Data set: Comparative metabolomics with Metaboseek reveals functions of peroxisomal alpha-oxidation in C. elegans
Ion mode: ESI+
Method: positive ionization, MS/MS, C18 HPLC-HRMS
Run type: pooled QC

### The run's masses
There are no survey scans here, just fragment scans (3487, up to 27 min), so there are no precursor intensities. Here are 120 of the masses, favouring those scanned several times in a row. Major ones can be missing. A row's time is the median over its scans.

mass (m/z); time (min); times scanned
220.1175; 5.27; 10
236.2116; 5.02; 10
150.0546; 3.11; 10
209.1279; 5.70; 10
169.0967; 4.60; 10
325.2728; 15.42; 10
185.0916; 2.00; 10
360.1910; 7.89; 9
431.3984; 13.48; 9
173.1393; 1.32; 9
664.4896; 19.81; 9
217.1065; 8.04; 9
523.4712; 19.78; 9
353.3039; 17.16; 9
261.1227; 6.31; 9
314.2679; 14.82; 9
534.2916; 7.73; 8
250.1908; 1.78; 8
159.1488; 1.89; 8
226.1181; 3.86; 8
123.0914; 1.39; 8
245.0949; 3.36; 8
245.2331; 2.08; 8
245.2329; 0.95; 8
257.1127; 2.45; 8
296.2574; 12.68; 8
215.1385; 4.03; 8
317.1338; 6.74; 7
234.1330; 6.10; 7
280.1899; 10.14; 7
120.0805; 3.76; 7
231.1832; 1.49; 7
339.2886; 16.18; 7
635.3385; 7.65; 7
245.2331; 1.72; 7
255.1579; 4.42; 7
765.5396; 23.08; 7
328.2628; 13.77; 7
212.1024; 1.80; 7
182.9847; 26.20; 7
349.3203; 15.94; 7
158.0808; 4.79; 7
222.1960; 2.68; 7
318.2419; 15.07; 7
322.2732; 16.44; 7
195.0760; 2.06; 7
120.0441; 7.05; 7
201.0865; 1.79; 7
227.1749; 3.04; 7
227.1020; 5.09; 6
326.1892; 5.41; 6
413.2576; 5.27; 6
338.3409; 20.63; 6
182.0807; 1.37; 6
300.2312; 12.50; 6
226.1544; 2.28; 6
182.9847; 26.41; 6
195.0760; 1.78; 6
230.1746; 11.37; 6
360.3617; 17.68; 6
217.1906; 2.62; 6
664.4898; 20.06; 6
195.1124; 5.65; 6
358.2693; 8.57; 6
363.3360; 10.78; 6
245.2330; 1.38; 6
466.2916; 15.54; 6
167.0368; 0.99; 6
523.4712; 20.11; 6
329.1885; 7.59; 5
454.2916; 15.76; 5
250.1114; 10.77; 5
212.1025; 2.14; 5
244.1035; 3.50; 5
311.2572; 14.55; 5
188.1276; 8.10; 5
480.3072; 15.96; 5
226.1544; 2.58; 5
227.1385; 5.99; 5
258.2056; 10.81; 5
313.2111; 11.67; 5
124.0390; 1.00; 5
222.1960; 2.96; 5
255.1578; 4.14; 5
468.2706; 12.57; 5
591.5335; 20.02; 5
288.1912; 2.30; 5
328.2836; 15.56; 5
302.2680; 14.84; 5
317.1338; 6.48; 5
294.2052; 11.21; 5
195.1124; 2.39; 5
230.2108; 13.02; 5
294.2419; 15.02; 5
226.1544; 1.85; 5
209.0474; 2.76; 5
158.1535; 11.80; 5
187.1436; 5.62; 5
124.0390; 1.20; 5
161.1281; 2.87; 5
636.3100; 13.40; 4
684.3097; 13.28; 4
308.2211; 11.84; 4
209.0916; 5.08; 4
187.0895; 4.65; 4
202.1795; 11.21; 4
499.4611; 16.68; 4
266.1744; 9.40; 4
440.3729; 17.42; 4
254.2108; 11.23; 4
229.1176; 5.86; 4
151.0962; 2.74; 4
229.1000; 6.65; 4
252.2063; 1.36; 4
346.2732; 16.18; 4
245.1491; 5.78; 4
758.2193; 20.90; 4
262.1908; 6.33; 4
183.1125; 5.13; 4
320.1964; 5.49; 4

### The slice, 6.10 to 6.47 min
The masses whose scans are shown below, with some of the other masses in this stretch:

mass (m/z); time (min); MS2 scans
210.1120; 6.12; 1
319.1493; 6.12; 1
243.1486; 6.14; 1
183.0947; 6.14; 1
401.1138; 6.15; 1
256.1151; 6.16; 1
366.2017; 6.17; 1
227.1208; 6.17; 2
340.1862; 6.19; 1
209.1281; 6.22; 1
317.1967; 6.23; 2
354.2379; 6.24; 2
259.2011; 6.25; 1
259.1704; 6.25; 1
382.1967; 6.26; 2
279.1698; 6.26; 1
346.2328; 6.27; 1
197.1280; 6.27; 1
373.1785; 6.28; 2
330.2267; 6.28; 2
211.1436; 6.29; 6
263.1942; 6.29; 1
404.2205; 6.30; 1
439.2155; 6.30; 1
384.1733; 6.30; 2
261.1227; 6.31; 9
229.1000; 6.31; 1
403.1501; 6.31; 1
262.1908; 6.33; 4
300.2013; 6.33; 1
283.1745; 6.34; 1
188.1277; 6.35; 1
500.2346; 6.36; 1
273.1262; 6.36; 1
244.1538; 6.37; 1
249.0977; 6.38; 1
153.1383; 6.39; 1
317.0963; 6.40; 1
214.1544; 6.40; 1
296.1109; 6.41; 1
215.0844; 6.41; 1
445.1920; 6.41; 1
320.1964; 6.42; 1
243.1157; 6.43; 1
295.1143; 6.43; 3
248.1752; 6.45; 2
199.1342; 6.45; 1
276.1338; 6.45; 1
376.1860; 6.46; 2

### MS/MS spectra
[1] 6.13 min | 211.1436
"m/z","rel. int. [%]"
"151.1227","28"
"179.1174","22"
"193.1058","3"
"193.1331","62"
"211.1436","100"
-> The ion is C11H19N2O2+. Confidence 1.00.
Peaks: m/z 151.1227 C9H15N2+; m/z 179.1174 C10H15N2O+; m/z 193.1331 C11H17N2O+; m/z 211.1436 C11H19N2O2+ (precursor)

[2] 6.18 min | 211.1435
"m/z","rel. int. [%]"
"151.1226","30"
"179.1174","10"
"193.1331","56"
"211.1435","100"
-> The ion is C11H19N2O2+. Confidence 1.00.
Peaks: m/z 151.1226 C9H15N2+; m/z 179.1174 C10H15N2O+; m/z 193.1331 C11H17N2O+; m/z 211.1435 C11H19N2O2+ (precursor)

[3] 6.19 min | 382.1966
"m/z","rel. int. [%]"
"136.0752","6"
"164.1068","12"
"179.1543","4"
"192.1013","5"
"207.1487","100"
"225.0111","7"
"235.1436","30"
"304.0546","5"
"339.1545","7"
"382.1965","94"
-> Tentative composition C18H28N3O6+. Confidence 0.69.
Peaks: m/z 136.0752 C8H10NO+; m/z 164.1068 C10H14NO+; m/z 179.1543 C11H19N2+; m/z 192.1013 C11H14NO2+; m/z 207.1487 C12H19N2O+; m/z 235.1436 C13H19N2O2+; m/z 339.1545 C16H23N2O6+; m/z 382.1965 C18H28N3O6+ (precursor)

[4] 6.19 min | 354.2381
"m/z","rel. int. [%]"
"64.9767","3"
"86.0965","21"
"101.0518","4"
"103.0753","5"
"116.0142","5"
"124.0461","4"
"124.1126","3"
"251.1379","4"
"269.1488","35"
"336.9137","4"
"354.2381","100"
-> Likely formula C18H31N3O4 ([M+H]+, ion C18H32N3O4+). Confidence 0.92.
Peaks: m/z 86.0965 C5H12N+; m/z 103.0753 C5H11O2+; m/z 124.1126 C8H14N+; m/z 251.1379 C13H19N2O3+; m/z 269.1488 C13H21N2O4+; m/z 354.2381 C18H32N3O4+ (precursor)
Candidates for C18H31N3O4 [M+H]+, with the chance of each: O=C1CNC2CCC(CC(=O)NCCN3CCCCC3)OC2COC1 (in silico) (0.20); something else (0.80)

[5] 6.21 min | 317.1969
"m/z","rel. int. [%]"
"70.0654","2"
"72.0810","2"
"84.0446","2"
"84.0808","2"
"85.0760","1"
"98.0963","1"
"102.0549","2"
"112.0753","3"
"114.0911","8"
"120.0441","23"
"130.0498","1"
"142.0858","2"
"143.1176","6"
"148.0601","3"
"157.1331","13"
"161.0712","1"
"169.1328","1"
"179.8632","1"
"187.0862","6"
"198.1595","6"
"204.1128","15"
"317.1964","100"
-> Tentative composition C17H25N4O2+. Confidence 0.51.
Peaks: m/z 70.0654 C4H8N+; m/z 72.0810 C4H10N+; m/z 84.0446 C4H6NO+; m/z 84.0808 C5H10N+; m/z 85.0760 C4H9N2+; m/z 98.0963 C6H12N+; m/z 102.0549 C4H8NO2+; m/z 112.0753 C6H10NO+; m/z 114.0911 C6H12NO+; m/z 120.0441 C7H6NO+; m/z 142.0858 C7H12NO2+; m/z 143.1176 C7H15N2O+; m/z 157.1331 C8H17N2O+; m/z 161.0712 C9H9N2O+; m/z 169.1328 C9H17N2O+; m/z 187.0862 C11H11N2O+; m/z 198.1595 C10H20N3O+; m/z 204.1128 C11H14N3O+; m/z 317.1964 C17H25N4O2+ (precursor)
Candidates for C17H24N4O2 [M+H]+, with the chance of each: CC(=O)NCCCCN1CCCN2C(=O)c3ccccc3NC12 (in silico) (0.16); something else (0.84)

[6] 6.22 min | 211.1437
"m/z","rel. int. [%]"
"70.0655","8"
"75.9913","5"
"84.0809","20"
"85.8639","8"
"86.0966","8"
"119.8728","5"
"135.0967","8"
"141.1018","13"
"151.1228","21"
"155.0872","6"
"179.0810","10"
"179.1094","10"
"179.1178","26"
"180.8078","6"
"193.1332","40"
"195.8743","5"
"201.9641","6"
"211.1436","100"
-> The ion is C11H19N2O2+. Confidence 0.98.
Peaks: m/z 70.0655 C4H8N+; m/z 84.0809 C5H10N+; m/z 86.0966 C5H12N+; m/z 141.1018 C7H13N2O+; m/z 151.1228 C9H15N2+; m/z 179.1178 C10H15N2O+; m/z 193.1332 C11H17N2O+; m/z 211.1436 C11H19N2O2+ (precursor)

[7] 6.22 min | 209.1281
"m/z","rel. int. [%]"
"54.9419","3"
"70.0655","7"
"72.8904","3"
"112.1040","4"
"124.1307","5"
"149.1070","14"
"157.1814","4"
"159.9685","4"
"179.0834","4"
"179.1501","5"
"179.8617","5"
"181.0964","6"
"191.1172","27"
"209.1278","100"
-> The ion is C11H17N2O2+. Confidence 0.91.
Peaks: m/z 70.0655 C4H8N+; m/z 149.1070 C9H13N2+; m/z 181.0964 C9H13N2O2+; m/z 191.1172 C11H15N2O+; m/z 209.1278 C11H17N2O2+ (precursor)

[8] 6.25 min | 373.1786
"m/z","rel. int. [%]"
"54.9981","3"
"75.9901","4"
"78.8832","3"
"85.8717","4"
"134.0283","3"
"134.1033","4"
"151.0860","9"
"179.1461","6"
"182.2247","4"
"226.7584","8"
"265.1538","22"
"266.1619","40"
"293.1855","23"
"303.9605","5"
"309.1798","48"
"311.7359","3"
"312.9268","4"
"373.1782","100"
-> Formula candidates: C17H29N2O5S+ 0.10. Low-mass fragments fit 151.0860 C8H11N2O+.

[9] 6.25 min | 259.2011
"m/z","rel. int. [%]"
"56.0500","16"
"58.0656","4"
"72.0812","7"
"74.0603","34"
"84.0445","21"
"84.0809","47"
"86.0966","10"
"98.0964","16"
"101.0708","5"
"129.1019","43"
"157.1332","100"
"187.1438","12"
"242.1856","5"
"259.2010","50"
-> Likely formula C13H26N2O3 ([M+H]+, ion C13H27N2O3+). Confidence 0.90.
Peaks: m/z 56.0500 C3H6N+; m/z 58.0656 C3H8N+; m/z 72.0812 C4H10N+; m/z 74.0603 C3H8NO+; m/z 84.0445 C4H6NO+; m/z 84.0809 C5H10N+; m/z 86.0966 C5H12N+; m/z 98.0964 C6H12N+; m/z 101.0708 C4H9N2O+; m/z 129.1019 C6H13N2O+; m/z 157.1332 C8H17N2O+; m/z 187.1438 C9H19N2O2+; m/z 259.2010 C13H27N2O3+ (precursor)

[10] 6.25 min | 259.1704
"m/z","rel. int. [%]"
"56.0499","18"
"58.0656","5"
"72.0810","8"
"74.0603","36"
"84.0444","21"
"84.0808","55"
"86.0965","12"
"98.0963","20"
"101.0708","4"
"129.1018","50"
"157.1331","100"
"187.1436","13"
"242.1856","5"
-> Low-mass fragments fit 86.0965 C5H12N+, 84.0808 C5H10N+, 72.0810 C4H10N+. Commonly read as 84.0808 (lysine or pipecolate immonium), though other structures fit.

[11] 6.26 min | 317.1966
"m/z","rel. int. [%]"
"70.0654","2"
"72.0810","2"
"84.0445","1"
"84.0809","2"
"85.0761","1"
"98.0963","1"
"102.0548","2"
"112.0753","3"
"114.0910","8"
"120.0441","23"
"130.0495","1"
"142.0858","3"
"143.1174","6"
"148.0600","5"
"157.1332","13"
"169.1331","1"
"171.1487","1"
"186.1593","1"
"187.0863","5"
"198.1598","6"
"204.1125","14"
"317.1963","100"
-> Tentative composition C17H25N4O2+. Confidence 0.51.
Peaks: m/z 70.0654 C4H8N+; m/z 72.0810 C4H10N+; m/z 84.0445 C4H6NO+; m/z 84.0809 C5H10N+; m/z 85.0761 C4H9N2+; m/z 98.0963 C6H12N+; m/z 102.0548 C4H8NO2+; m/z 112.0753 C6H10NO+; m/z 114.0910 C6H12NO+; m/z 120.0441 C7H6NO+; m/z 142.0858 C7H12NO2+; m/z 143.1174 C7H15N2O+; m/z 157.1332 C8H17N2O+; m/z 169.1331 C9H17N2O+; m/z 171.1487 C9H19N2O+; m/z 186.1593 C9H20N3O+; m/z 187.0863 C11H11N2O+; m/z 198.1598 C10H20N3O+; m/z 204.1125 C11H14N3O+; m/z 317.1963 C17H25N4O2+ (precursor)
Candidates for C17H24N4O2 [M+H]+, with the chance of each: CC(=O)NCCCCN1CCCN2C(=O)c3ccccc3NC12 (in silico) (0.16); something else (0.84)

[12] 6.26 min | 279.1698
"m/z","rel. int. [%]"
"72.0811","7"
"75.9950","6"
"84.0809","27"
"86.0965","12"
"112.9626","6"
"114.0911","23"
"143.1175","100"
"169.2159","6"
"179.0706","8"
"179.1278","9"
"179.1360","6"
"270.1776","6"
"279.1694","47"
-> The ion is C15H23N2O3+. Confidence 1.00.
Peaks: m/z 72.0811 C4H10N+; m/z 84.0809 C5H10N+; m/z 86.0965 C5H12N+; m/z 114.0911 C6H12NO+; m/z 143.1175 C7H15N2O+; m/z 179.0706 C10H11O3+; m/z 279.1694 C15H23N2O3+ (precursor)

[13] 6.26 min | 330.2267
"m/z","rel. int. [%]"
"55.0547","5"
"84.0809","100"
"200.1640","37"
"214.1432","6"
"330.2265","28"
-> The ion is C17H32NO5+. Confidence 0.98.
Peaks: m/z 55.0547 C4H7+; m/z 84.0809 C5H10N+; m/z 200.1640 C11H22NO2+; m/z 214.1432 C11H20NO3+; m/z 330.2265 C17H32NO5+ (precursor)

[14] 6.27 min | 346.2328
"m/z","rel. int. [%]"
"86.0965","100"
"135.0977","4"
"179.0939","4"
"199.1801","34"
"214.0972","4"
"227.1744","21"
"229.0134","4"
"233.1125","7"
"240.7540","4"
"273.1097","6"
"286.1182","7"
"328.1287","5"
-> Tentative composition C16H32N3O5+. This spectrum alone may not be enough to confirm it. Confidence 0.61.
Peaks: m/z 86.0965 C5H12N+; m/z 199.1801 C11H23N2O+; m/z 227.1744 C12H23N2O2+; m/z 233.1125 C9H17N2O5+

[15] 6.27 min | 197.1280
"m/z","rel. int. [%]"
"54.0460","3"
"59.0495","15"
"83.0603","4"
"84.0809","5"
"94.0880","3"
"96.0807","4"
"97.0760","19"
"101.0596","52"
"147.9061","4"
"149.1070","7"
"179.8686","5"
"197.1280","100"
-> The ion is C10H17N2O2+. Confidence 0.98.
Peaks: m/z 59.0495 C3H7O+; m/z 83.0603 C4H7N2+; m/z 84.0809 C5H10N+; m/z 96.0807 C6H10N+; m/z 97.0760 C5H9N2+; m/z 101.0596 C5H9O2+; m/z 149.1070 C9H13N2+; m/z 197.1280 C10H17N2O2+ (precursor)

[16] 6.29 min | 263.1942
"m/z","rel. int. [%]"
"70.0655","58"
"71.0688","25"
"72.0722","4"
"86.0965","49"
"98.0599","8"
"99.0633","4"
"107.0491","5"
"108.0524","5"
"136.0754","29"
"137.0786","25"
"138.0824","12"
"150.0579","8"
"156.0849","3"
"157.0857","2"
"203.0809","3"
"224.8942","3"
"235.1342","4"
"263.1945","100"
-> Unknown.

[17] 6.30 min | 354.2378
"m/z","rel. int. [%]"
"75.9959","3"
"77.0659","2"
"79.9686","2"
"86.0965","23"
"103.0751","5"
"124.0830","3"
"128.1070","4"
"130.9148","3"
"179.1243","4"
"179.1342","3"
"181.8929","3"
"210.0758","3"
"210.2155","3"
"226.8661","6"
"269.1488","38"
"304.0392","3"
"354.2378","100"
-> Likely formula C18H31N3O4 ([M+H]+, ion C18H32N3O4+). Confidence 0.86.
Peaks: m/z 86.0965 C5H12N+; m/z 103.0751 C5H11O2+; m/z 128.1070 C7H14NO+; m/z 210.0758 C10H12NO4+; m/z 269.1488 C13H21N2O4+; m/z 354.2378 C18H32N3O4+ (precursor)
Candidates for C18H31N3O4 [M+H]+, with the chance of each: O=C1CNC2CCC(CC(=O)NCCN3CCCCC3)OC2COC1 (in silico) (0.19); something else (0.81)

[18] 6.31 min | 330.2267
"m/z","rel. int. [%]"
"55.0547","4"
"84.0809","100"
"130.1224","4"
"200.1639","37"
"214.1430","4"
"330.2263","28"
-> The ion is C17H32NO5+. Confidence 0.98.
Peaks: m/z 55.0547 C4H7+; m/z 84.0809 C5H10N+; m/z 130.1224 C7H16NO+; m/z 200.1639 C11H22NO2+; m/z 214.1430 C11H20NO3+; m/z 330.2263 C17H32NO5+ (precursor)

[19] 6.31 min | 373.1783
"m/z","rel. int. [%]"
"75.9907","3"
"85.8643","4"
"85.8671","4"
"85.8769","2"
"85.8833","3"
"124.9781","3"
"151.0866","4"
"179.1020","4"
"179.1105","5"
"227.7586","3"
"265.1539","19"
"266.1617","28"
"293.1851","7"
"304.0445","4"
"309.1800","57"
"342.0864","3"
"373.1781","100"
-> Formula candidates: C17H29N2O5S+ 0.50. Top candidate: [M+H]+ of C17H28N2O5S. Under C17H29N2O5S+: assigned product ions: 309.1800 C16H25N2O4+, 293.1851 C16H25N2O3+, 265.1539 C14H21N2O3+, 179.1105 C8H19O2S+, 179.1020 C6H15N2O4+, 151.0866 C8H11N2O+.

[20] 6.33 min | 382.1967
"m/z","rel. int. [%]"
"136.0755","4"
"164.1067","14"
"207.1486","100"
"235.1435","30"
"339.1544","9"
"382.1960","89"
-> Tentative composition C18H28N3O6+. Confidence 0.69.
Peaks: m/z 136.0755 C8H10NO+; m/z 164.1067 C10H14NO+; m/z 207.1486 C12H19N2O+; m/z 235.1435 C13H19N2O2+; m/z 339.1544 C16H23N2O6+; m/z 382.1960 C18H28N3O6+ (precursor)

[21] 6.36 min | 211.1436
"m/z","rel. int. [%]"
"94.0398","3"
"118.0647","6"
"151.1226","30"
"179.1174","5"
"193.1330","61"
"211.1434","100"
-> The ion is C11H19N2O2+. Confidence 1.00.
Peaks: m/z 118.0647 C8H8N+; m/z 151.1226 C9H15N2+; m/z 179.1174 C10H15N2O+; m/z 193.1330 C11H17N2O+; m/z 211.1434 C11H19N2O2+ (precursor)

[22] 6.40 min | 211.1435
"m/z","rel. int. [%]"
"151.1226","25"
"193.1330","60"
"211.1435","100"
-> Likely formula C11H18N2O2 ([M+H]+, ion C11H19N2O2+). Confidence 0.72.
Peaks: m/z 151.1226 C9H15N2+; m/z 193.1330 C11H17N2O+; m/z 211.1435 C11H19N2O2+ (precursor)

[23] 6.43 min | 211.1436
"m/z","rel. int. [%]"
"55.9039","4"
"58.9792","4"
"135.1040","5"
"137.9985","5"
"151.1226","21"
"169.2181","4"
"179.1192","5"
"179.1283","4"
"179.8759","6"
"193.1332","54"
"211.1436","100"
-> The ion is C11H19N2O2+. This scan alone may not settle the call. Confidence 0.98.
Peaks: m/z 151.1226 C9H15N2+; m/z 193.1332 C11H17N2O+; m/z 211.1436 C11H19N2O2+ (precursor)

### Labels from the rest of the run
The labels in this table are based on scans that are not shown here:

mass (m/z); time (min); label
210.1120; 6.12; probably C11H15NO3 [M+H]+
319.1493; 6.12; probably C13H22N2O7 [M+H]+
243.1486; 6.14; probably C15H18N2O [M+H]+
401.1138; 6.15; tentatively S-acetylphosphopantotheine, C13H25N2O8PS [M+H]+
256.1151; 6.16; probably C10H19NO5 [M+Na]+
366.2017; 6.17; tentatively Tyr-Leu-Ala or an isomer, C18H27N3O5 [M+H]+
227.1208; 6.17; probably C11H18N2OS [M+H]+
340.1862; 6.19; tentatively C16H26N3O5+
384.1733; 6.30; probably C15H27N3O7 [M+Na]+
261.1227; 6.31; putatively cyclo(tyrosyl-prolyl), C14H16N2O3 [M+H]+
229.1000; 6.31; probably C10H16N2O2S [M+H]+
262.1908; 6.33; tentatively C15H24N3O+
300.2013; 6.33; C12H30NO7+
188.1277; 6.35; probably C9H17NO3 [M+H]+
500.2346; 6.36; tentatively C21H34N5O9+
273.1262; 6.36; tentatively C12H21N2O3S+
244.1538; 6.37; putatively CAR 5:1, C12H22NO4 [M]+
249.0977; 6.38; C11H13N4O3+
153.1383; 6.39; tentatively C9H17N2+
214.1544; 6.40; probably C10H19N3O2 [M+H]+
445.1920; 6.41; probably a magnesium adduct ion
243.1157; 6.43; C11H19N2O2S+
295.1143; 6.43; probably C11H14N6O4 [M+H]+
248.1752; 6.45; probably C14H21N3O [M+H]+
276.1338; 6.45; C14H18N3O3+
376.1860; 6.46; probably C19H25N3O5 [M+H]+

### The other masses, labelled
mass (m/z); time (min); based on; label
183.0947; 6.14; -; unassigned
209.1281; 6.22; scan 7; C11H17N2O2+
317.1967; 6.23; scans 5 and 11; tentatively C17H25N4O2+
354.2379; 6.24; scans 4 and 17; probably C18H31N3O4 [M+H]+
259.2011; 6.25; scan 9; probably C13H26N2O3 [M+H]+
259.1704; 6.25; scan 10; unassigned
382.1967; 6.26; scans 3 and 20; tentatively C18H28N3O6+
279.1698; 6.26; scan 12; C15H23N2O3+
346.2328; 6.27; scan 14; tentatively C16H32N3O5+
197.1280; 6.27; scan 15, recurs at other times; C10H17N2O2+ (perhaps background, or a peak's tail)
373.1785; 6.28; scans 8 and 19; unassigned
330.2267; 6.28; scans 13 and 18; C17H32NO5+
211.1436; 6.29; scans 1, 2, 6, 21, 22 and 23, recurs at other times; probably C11H18N2O2 [M+H]+ (perhaps background, or a peak's tail)
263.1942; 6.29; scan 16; unassigned
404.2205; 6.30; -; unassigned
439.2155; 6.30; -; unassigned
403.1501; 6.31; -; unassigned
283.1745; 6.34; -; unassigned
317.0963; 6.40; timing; probably [M+Na]+ of the molecule that gives 295.1143 (C11H14N6O4)
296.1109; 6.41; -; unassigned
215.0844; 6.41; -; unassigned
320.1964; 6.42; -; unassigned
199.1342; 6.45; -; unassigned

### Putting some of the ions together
- At 6.43 min, 2 masses probably come from one molecule, C11H14N6O4: 295.1143 [M+H]+ and 317.0963 [M+Na]+.